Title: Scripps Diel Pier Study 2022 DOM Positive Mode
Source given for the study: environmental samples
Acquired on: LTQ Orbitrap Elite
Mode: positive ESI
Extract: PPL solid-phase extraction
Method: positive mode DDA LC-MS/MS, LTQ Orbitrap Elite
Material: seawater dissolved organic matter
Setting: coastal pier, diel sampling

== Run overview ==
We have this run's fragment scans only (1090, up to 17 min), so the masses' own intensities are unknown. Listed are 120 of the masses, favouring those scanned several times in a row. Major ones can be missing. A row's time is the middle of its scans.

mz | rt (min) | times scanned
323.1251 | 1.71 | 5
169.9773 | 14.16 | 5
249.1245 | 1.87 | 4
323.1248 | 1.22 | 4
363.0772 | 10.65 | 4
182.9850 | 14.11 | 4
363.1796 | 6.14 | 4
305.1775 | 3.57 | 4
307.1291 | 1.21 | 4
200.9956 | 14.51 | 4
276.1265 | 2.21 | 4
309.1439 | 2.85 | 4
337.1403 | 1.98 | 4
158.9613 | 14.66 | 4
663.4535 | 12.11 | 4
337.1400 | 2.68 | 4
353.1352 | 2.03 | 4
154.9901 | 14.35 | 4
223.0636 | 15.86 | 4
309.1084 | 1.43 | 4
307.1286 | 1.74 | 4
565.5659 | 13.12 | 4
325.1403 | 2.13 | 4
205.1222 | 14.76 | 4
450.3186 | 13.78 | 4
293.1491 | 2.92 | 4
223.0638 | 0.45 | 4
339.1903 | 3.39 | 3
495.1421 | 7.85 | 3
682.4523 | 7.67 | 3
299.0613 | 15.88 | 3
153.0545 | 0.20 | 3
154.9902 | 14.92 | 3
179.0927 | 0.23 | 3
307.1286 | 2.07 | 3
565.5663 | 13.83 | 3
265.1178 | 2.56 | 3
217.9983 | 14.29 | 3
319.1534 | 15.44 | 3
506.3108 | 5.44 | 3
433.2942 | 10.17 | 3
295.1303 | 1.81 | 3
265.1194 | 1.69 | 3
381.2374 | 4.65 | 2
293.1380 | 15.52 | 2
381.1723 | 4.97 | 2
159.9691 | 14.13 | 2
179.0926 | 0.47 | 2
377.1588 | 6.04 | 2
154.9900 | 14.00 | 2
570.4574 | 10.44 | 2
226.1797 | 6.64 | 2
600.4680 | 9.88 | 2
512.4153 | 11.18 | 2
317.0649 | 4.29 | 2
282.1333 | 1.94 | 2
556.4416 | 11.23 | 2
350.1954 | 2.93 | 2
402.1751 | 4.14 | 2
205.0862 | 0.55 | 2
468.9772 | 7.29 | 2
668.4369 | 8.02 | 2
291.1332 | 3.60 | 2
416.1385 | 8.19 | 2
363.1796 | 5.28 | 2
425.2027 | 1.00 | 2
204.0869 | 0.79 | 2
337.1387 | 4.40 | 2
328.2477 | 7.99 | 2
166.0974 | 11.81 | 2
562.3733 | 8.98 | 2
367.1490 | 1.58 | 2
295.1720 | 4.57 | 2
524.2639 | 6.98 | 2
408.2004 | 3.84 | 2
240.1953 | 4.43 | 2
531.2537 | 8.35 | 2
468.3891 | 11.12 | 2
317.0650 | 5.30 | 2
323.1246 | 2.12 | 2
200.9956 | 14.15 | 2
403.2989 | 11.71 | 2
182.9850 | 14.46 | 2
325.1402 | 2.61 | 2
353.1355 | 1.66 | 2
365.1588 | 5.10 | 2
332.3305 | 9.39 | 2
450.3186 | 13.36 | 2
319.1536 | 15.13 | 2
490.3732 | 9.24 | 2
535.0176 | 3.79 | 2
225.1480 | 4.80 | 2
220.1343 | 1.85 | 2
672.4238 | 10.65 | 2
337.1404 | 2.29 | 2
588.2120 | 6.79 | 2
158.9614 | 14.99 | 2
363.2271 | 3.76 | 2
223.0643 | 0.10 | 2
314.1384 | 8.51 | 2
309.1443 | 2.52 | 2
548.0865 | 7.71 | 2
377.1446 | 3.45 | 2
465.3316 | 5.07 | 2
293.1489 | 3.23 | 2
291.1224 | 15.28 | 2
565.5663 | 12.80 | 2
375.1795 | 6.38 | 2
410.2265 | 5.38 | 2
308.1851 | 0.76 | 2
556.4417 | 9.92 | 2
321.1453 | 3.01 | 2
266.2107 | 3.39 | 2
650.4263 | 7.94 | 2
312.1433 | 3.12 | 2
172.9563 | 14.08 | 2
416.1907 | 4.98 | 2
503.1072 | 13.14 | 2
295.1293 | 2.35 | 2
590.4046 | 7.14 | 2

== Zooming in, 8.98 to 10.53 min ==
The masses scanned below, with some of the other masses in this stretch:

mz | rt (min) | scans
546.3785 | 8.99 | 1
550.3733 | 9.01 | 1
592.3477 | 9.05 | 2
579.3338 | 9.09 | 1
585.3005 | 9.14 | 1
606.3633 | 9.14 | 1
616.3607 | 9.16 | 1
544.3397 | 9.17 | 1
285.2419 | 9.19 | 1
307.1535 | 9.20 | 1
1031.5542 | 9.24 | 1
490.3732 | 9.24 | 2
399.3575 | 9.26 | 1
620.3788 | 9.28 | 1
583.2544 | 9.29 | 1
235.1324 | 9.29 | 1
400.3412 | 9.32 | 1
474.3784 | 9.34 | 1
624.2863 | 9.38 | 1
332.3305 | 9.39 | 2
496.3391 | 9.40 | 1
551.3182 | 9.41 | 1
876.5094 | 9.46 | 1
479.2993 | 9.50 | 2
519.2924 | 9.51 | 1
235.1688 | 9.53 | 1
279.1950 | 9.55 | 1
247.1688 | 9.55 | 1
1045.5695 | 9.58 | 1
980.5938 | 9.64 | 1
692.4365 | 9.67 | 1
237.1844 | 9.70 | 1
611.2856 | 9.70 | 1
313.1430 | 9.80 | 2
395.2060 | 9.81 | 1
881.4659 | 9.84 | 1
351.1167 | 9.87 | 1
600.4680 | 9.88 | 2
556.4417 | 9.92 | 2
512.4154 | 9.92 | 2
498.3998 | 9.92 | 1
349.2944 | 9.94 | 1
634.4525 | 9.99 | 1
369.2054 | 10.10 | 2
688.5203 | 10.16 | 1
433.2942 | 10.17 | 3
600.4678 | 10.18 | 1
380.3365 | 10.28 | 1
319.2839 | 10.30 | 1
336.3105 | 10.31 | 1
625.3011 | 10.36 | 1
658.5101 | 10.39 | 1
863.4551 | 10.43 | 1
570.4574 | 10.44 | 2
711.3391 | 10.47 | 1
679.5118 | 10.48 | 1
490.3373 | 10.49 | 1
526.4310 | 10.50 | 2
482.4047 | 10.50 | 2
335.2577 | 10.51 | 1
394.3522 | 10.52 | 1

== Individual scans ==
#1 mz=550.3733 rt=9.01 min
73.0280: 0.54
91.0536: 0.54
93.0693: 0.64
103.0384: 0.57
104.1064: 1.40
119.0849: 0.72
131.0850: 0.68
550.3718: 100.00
Level 4: C31H52NO7+.
Assigned peaks:
- 550.3718 = C31H52NO7+ (precursor)
- 131.0850 = C10H11+
- 119.0849 = C9H11+
- 104.1064 = C5H14NO+
- 103.0384 = C4H7O3+
- 93.0693 = C7H9+
- 91.0536 = C7H7+
- 73.0280 = C3H5O2+

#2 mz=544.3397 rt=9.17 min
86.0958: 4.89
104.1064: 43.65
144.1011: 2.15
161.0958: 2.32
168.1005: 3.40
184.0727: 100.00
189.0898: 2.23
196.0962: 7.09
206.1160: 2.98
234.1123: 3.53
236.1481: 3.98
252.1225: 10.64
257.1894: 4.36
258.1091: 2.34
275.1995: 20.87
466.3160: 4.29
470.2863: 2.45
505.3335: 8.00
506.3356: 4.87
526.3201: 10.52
Level 3: LPC 20:4 | C28H50NO7P | [M+H]+.
Assigned peaks:
- 275.1995 = C18H27O2+
- 257.1894 = C18H25O+
- 252.1225 = C13H18NO4+
- 196.0962 = C10H14NO3+
- 184.0727 = C5H15NO4P+
- 104.1064 = C5H14NO+
- 86.0958 = C5H12N+

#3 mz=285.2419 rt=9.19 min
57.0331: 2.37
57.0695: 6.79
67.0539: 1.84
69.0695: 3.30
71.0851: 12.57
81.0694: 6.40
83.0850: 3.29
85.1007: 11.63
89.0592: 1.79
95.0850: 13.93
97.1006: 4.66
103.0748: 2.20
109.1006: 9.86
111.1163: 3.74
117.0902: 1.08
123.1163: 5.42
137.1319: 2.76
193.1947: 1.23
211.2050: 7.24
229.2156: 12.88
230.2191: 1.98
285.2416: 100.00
MG 14:0, C17H34O4, [M+H-H2O]+ (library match).
Assigned peaks:
- 285.2416 = C17H33O3+ (precursor)
- 229.2156 = C14H29O2+
- 211.2050 = C14H27O+
- 193.1947 = C14H25+
- 137.1319 = C10H17+
- 123.1163 = C9H15+
- 111.1163 = C8H15+
- 109.1006 = C8H13+
- 103.0748 = C5H11O2+
- 97.1006 = C7H13+
- 95.0850 = C7H11+
- 85.1007 = C6H13+
- 83.0850 = C6H11+
- 81.0694 = C6H9+
- 71.0851 = C5H11+
- 69.0695 = C5H9+
- 67.0539 = C5H7+
- 57.0695 = C4H9+
- 57.0331 = C3H5O+

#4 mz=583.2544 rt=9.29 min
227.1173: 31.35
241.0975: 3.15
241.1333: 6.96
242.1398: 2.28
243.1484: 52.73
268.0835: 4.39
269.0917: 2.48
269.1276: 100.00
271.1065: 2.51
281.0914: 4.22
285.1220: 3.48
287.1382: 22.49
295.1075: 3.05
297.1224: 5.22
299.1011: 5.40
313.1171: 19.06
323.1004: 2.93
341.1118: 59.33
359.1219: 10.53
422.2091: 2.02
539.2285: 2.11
Ion C33H35N4O6+, likely [M+H]+ of C33H34N4O6; structure open. (p = 0.98). Class: Tetrapyrroles and derivatives.
Assigned peaks:
- 359.1219 = C18H19N2O6+
- 341.1118 = C18H17N2O5+
- 313.1171 = C17H17N2O4+
- 299.1011 = C16H15N2O4+
- 297.1224 = C17H17N2O3+
- 287.1382 = C16H19N2O3+
- 281.0914 = C16H13N2O3+
- 269.1276 = C16H17N2O2+
- 243.1484 = C15H19N2O+
- 241.1333 = C15H17N2O+
- 227.1173 = C14H15N2O+

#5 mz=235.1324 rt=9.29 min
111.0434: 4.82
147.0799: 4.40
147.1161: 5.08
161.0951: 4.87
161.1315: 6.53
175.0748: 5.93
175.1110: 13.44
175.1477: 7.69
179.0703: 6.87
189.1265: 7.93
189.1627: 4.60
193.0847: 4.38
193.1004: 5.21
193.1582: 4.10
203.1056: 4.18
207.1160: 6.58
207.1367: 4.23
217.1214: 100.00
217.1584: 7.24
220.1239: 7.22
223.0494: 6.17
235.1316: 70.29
The ion is C14H19O3+. (p = 1.00).
Assigned peaks:
- 235.1316 = C14H19O3+ (precursor)
- 217.1214 = C14H17O2+
- 207.1367 = C13H19O2+
- 203.1056 = C13H15O2+
- 193.0847 = C11H13O3+
- 189.1265 = C13H17O+
- 179.0703 = C10H11O3+
- 175.1110 = C12H15O+
- 175.0748 = C11H11O2+
- 161.1315 = C12H17+
- 161.0951 = C11H13O+
- 147.1161 = C11H15+
- 147.0799 = C10H11O+
- 111.0434 = C6H7O2+

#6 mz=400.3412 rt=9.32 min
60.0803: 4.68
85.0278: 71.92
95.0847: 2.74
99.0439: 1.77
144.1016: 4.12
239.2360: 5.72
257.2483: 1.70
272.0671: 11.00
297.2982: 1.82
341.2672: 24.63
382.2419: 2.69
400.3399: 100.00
Level 3: CAR 16:0 | C23H45NO4 | [M+H]+.
Assigned peaks:
- 400.3399 = C23H46NO4+ (precursor)
- 341.2672 = C20H37O4+
- 239.2360 = C16H31O+
- 144.1016 = C7H14NO2+
- 85.0278 = C4H5O2+
- 60.0803 = C3H10N+

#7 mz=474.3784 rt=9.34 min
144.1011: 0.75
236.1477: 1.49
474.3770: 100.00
The ion is C26H52NO6+. (p = 0.98). Class: Carboxylic acids and derivatives.
Assigned peaks:
- 474.3770 = C26H52NO6+ (precursor)
- 236.1477 = C10H22NO5+
- 144.1011 = C7H14NO2+

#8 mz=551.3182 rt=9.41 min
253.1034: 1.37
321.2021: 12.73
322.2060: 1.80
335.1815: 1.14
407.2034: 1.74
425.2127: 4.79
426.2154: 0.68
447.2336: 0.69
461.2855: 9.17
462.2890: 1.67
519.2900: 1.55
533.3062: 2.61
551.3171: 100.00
Ion C28H48NaO9+, likely [M+Na]+ of C28H48O9; structure open. (p = 0.98).
Assigned peaks:
- 551.3171 = C28H48NaO9+ (precursor)
- 533.3062 = C28H46NaO8+
- 519.2900 = C27H44NaO8+
- 461.2855 = C25H42NaO6+
- 447.2336 = C23H36NaO7+
- 425.2127 = C20H34NaO8+
- 335.1815 = C17H28NaO5+
- 321.2021 = C17H30NaO4+
- 253.1034 = C11H18NaO5+

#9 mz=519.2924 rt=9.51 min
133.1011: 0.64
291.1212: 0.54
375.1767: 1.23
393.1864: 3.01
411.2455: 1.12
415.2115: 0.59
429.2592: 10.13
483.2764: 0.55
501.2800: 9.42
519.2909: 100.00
Ion C27H44NaO8+, likely [M+Na]+ of C27H44O8; structure open. (p = 0.96).
Assigned peaks:
- 519.2909 = C27H44NaO8+ (precursor)
- 501.2800 = C27H42NaO7+
- 429.2592 = C24H38NaO5+
- 393.1864 = C19H30NaO7+
- 375.1767 = C19H28NaO6+
- 291.1212 = C16H19O5+
- 133.1011 = C10H13+

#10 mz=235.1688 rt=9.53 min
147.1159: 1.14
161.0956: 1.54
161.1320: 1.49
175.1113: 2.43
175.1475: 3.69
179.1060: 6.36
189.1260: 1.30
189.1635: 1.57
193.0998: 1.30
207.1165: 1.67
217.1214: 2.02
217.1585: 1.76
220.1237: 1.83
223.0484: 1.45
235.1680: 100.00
Ion C15H23O2+, likely [M+H]+ of C15H22O2; structure open. (p = 0.94).
Assigned peaks:
- 235.1680 = C15H23O2+ (precursor)
- 217.1585 = C15H21O+
- 189.1635 = C14H21+
- 189.1260 = C13H17O+
- 179.1060 = C11H15O2+
- 175.1475 = C13H19+
- 175.1113 = C12H15O+
- 161.1320 = C12H17+
- 161.0956 = C11H13O+
- 147.1159 = C11H15+

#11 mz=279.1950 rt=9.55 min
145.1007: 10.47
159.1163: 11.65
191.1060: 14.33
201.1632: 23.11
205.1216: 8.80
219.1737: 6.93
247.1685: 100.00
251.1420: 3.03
The ion is C17H27O3+. (p = 1.00).
Assigned peaks:
- 247.1685 = C16H23O2+
- 219.1737 = C15H23O+
- 205.1216 = C13H17O2+
- 201.1632 = C15H21+
- 191.1060 = C12H15O2+
- 159.1163 = C12H15+
- 145.1007 = C11H13+

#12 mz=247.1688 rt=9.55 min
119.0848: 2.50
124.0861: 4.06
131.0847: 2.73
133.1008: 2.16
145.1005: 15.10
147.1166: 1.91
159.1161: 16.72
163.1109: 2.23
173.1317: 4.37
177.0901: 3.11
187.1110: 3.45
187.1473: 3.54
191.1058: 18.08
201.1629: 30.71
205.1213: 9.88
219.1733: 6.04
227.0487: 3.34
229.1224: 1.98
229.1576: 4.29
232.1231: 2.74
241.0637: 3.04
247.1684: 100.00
The ion is C16H23O2+. (p = 1.00).
Assigned peaks:
- 247.1684 = C16H23O2+ (precursor)
- 229.1576 = C16H21O+
- 219.1733 = C15H23O+
- 205.1213 = C13H17O2+
- 201.1629 = C15H21+
- 191.1058 = C12H15O2+
- 187.1473 = C14H19+
- 187.1110 = C13H15O+
- 177.0901 = C11H13O2+
- 173.1317 = C13H17+
- 163.1109 = C11H15O+
- 159.1161 = C12H15+
- 147.1166 = C11H15+
- 145.1005 = C11H13+
- 133.1008 = C10H13+
- 131.0847 = C10H11+
- 119.0848 = C9H11+

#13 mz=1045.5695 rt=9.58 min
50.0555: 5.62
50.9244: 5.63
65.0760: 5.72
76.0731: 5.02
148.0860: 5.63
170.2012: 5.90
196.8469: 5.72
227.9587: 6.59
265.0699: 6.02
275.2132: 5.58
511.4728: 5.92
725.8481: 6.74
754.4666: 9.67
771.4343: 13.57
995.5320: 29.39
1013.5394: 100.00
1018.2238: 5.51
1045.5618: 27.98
Losses from the precursor: CH4O to 1013.5394. Low-mass fragments fit 148.0860 C8H10N3+.

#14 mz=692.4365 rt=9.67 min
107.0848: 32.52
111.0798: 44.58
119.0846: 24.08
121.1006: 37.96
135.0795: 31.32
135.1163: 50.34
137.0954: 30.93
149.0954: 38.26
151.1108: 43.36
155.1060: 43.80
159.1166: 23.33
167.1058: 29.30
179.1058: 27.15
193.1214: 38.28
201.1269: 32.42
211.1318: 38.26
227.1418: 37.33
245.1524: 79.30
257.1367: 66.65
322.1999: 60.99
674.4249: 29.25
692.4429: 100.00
Losses from the precursor: H2O to 674.4249. Tentative formulas, best first: C38H62NO10+, score 0.88. If C38H62NO10+: fragment formulas: 674.4249 C38H60NO9+, 322.1999 C18H28NO4+, 257.1367 C13H21O5+, 245.1524 C16H21O2+, 227.1418 C16H19O+, 211.1318 C12H19O3+, 201.1269 C14H17O+, 193.1214 C12H17O2+, 179.1058 C11H15O2+, 167.1058 C10H15O2+, 159.1166 C12H15+, 155.1060 C9H15O2+, 151.1108 C10H15O+, 149.0954 C10H13O+, 137.0954 C9H13O+, 135.1163 C10H15+, 135.0795 C9H11O+, 121.1006 C9H13+, 119.0846 C9H11+, 111.0798 C7H11O+, 107.0848 C8H11+.

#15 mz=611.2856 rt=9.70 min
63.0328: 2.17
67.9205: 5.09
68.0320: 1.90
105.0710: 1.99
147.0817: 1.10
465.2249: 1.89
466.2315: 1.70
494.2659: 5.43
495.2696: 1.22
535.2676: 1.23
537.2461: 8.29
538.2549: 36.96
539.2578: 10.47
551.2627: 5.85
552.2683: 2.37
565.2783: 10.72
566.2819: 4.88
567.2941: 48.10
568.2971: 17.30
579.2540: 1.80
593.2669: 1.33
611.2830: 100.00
Ion C35H39N4O6+, likely [M+H]+ of C35H38N4O6; structure open. (p = 0.94). Class: Tetrapyrroles and derivatives.
Assigned peaks:
- 611.2830 = C35H39N4O6+ (precursor)
- 567.2941 = C34H39N4O4+
- 565.2783 = C34H37N4O4+
- 551.2627 = C33H35N4O4+
- 537.2461 = C32H33N4O4+
- 494.2659 = C33H36NO3+

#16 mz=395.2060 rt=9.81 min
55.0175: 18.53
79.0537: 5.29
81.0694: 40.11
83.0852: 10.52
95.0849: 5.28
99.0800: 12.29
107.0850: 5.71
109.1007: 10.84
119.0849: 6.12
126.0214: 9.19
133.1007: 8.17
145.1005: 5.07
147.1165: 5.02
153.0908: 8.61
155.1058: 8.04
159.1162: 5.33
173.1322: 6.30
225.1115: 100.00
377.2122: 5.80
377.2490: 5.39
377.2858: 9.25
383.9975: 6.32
Ion formula probably C21H31O7+. (p = 0.58).
Assigned peaks:
- 225.1115 = C12H17O4+
- 173.1322 = C13H17+
- 159.1162 = C12H15+
- 155.1058 = C9H15O2+
- 153.0908 = C9H13O2+
- 147.1165 = C11H15+
- 145.1005 = C11H13+
- 133.1007 = C10H13+
- 119.0849 = C9H11+
- 109.1007 = C8H13+
- 107.0850 = C8H11+
- 99.0800 = C6H11O+
- 95.0849 = C7H11+
- 83.0852 = C6H11+
- 81.0694 = C6H9+
- 79.0537 = C6H7+
- 55.0175 = C3H3O+

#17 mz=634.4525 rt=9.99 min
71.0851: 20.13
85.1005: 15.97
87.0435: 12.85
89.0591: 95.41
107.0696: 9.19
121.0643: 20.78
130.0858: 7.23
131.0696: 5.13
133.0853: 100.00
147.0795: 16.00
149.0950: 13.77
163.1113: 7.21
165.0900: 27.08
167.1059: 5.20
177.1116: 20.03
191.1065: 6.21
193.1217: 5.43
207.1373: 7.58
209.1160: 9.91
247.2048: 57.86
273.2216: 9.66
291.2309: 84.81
The ion is C33H64NO10+. (p = 1.00).
Assigned peaks:
- 291.2309 = C19H31O2+
- 247.2048 = C17H27O+
- 209.1160 = C12H17O3+
- 207.1373 = C13H19O2+
- 193.1217 = C12H17O2+
- 191.1065 = C12H15O2+
- 177.1116 = C8H17O4+
- 167.1059 = C10H15O2+
- 165.0900 = C10H13O2+
- 163.1113 = C11H15O+
- 149.0950 = C10H13O+
- 147.0795 = C10H11O+
- 133.0853 = C6H13O3+
- 131.0696 = C6H11O3+
- 121.0643 = C8H9O+
- 107.0696 = C4H11O3+
- 89.0591 = C4H9O2+
- 87.0435 = C4H7O2+
- 85.1005 = C6H13+
- 71.0851 = C5H11+

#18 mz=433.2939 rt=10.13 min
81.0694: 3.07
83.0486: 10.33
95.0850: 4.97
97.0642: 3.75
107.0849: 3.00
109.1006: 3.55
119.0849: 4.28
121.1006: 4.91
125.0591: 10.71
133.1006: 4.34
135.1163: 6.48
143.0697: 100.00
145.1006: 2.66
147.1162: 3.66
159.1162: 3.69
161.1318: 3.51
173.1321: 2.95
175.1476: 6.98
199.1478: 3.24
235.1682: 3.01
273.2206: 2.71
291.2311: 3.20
The ion is C26H41O5+. (p = 1.00).
Assigned peaks:
- 175.1476 = C13H19+
- 143.0697 = C7H11O3+
- 135.1163 = C10H15+
- 133.1006 = C10H13+
- 125.0591 = C7H9O2+
- 121.1006 = C9H13+
- 119.0849 = C9H11+
- 95.0850 = C7H11+
- 83.0486 = C5H7O+

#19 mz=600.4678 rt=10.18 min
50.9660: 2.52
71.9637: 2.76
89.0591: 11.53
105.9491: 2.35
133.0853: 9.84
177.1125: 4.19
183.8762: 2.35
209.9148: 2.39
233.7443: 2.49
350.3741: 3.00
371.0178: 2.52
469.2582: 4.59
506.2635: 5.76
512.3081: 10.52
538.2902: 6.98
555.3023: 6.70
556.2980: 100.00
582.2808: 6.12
The ion is C30H66NO10+. This scan alone may not settle the call. Some main peaks are unassigned, so the spectrum may be mixed.

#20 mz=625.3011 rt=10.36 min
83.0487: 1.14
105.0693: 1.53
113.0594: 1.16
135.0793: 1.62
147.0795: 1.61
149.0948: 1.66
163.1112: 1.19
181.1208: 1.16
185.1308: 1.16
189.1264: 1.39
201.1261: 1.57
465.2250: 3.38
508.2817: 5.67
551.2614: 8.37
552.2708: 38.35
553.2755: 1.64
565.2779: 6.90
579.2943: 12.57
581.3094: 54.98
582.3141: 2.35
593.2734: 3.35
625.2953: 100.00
The ion is C36H41N4O6+. (p = 0.96). Class: Tetrapyrroles and derivatives.
Chance of each structure for C36H40N4O6 [M+H]+:
- C=Cc1c(C)c2cc3nc(c(CC(=O)OC)c4nc(cc5[nH]c(cc1[nH]2)c(C)c5CC)C(C)=C4C(=O)O)C(CCC(=O)OC)C3C 0.40
- C=Cc1c2[nH]c(c1C)C=c1[nH]c(c(C)c1CC(=O)O)=Cc1[nH]c(c(CCC(=O)OC)c1C)C=c1[nH]c(c(C)c1CCC(=O)OC)=C2 (in silico) 0.03
- other 0.57
Assigned peaks:
- 625.2953 = C36H41N4O6+ (precursor)
- 593.2734 = C35H37N4O5+
- 581.3094 = C35H41N4O4+
- 579.2943 = C35H39N4O4+
- 565.2779 = C34H37N4O4+
- 552.2708 = C35H38NO5+
- 551.2614 = C33H35N4O4+
- 508.2817 = C34H38NO3+

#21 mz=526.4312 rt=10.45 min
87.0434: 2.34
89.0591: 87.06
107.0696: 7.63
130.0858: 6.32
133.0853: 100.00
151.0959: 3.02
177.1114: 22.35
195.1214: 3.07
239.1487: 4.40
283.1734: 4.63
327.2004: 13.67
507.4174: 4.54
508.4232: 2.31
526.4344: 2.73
Ion C27H60NO8+, likely [M+NH4]+ of C27H56O8; structure open. (p = 0.97). Class: Organooxygen compounds.
Chance of each structure for C27H56O8 [M+NH4]+:
- CCCCCCCCCCCCCOCCOCCOCCOCCOCCOCCOCCO 0.19
- CCCCCCCCCCCC(C)OCCOCCOCCOCCOCCOCCOCCO (in silico) 0.10
- other 0.71
Assigned peaks:
- 526.4344 = C27H60NO8+ (precursor)
- 327.2004 = C14H31O8+
- 283.1734 = C12H27O7+
- 239.1487 = C10H23O6+
- 107.0696 = C4H11O3+

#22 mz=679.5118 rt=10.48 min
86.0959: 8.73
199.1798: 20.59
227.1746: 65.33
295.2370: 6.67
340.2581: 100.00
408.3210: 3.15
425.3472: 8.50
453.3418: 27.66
The ion is C36H67N6O6+. (p = 0.99). Class: Carboxylic acids and derivatives.
Assigned peaks:
- 453.3418 = C24H45N4O4+
- 425.3472 = C23H45N4O3+
- 340.2581 = C18H34N3O3+
- 295.2370 = C17H31N2O2+
- 227.1746 = C12H23N2O2+
- 199.1798 = C11H23N2O+
- 86.0959 = C5H12N+

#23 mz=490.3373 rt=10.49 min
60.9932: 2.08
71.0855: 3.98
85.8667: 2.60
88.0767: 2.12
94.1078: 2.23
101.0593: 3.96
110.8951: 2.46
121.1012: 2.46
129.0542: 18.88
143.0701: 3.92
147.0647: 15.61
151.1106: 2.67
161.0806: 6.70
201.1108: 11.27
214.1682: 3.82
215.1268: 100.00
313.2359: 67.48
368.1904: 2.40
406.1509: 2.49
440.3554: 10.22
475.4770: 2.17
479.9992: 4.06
Ion C25H48NO8+, likely [M+NH4]+ of C25H44O8; structure open. (p = 0.95).
Assigned peaks:
- 313.2359 = C18H33O4+
- 215.1268 = C11H19O4+
- 201.1108 = C10H17O4+
- 161.0806 = C7H13O4+
- 147.0647 = C6H11O4+
- 129.0542 = C6H9O3+

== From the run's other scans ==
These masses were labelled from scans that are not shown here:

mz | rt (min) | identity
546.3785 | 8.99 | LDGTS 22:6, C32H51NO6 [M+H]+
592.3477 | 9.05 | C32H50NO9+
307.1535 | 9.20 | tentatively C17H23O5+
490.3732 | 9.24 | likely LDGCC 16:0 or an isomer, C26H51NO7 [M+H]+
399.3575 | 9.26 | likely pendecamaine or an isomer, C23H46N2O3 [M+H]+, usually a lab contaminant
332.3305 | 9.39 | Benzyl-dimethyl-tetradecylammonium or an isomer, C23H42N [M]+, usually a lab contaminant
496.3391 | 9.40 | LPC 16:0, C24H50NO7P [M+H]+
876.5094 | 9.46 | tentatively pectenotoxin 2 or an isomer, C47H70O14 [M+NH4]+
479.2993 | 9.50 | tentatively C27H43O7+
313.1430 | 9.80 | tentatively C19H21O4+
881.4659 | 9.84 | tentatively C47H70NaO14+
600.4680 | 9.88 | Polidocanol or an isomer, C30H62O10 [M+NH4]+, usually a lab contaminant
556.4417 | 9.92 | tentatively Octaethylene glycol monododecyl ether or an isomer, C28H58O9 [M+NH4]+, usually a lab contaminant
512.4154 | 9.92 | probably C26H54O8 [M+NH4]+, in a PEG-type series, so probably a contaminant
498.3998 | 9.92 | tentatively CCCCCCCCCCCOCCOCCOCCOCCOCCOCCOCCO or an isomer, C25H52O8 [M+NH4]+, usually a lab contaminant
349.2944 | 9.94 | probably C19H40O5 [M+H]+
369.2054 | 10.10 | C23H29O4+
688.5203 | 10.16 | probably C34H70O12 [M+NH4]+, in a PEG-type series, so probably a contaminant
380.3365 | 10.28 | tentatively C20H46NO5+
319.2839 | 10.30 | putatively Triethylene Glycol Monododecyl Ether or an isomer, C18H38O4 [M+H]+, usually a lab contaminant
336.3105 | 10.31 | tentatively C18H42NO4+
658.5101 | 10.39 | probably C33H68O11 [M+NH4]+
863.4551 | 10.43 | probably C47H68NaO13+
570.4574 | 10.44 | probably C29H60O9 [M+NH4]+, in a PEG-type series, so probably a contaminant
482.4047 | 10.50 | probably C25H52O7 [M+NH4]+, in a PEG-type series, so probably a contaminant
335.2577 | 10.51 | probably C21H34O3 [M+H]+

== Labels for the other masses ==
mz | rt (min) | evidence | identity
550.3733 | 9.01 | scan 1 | C31H52NO7+
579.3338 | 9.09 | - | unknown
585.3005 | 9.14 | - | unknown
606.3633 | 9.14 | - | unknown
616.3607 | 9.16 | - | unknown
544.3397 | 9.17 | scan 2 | LPC 20:4, C28H50NO7P [M+H]+
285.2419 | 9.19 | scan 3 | putatively MG 14:0, C17H34O4 [M+H-H2O]+
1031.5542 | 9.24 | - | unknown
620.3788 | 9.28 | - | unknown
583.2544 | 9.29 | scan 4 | probably C33H34N4O6 [M+H]+
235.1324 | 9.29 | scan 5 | C14H19O3+
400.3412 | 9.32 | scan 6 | CAR 16:0, C23H45NO4 [M+H]+
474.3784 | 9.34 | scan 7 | C26H52NO6+
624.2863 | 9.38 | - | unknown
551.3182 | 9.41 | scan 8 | probably C28H48O9 [M+Na]+
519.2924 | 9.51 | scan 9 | probably C27H44O8 [M+Na]+
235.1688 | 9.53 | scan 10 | probably C15H22O2 [M+H]+
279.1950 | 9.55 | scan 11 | C17H27O3+
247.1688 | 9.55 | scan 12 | C16H23O2+
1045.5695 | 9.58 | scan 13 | unknown
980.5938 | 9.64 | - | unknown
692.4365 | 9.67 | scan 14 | unknown
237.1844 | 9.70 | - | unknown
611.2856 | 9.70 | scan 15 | probably C35H38N4O6 [M+H]+
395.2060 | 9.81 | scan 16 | tentatively C21H31O7+
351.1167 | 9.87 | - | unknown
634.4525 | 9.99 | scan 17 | C33H64NO10+
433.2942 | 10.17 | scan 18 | C26H41O5+
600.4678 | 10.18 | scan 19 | probably C30H66NO10+ (the spectrum may be mixed), in a PEG-type series, so probably a contaminant
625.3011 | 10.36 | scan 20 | C36H41N4O6+
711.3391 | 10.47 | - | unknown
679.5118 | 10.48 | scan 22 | C36H67N6O6+
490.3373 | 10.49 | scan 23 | probably C25H44O8 [M+NH4]+
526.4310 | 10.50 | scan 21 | probably C27H56O8 [M+NH4]+, in a PEG-type series, so probably a contaminant
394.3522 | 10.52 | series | probably a PEG-type polymer or detergent, one of a series 44.026 Da apart in neutral mass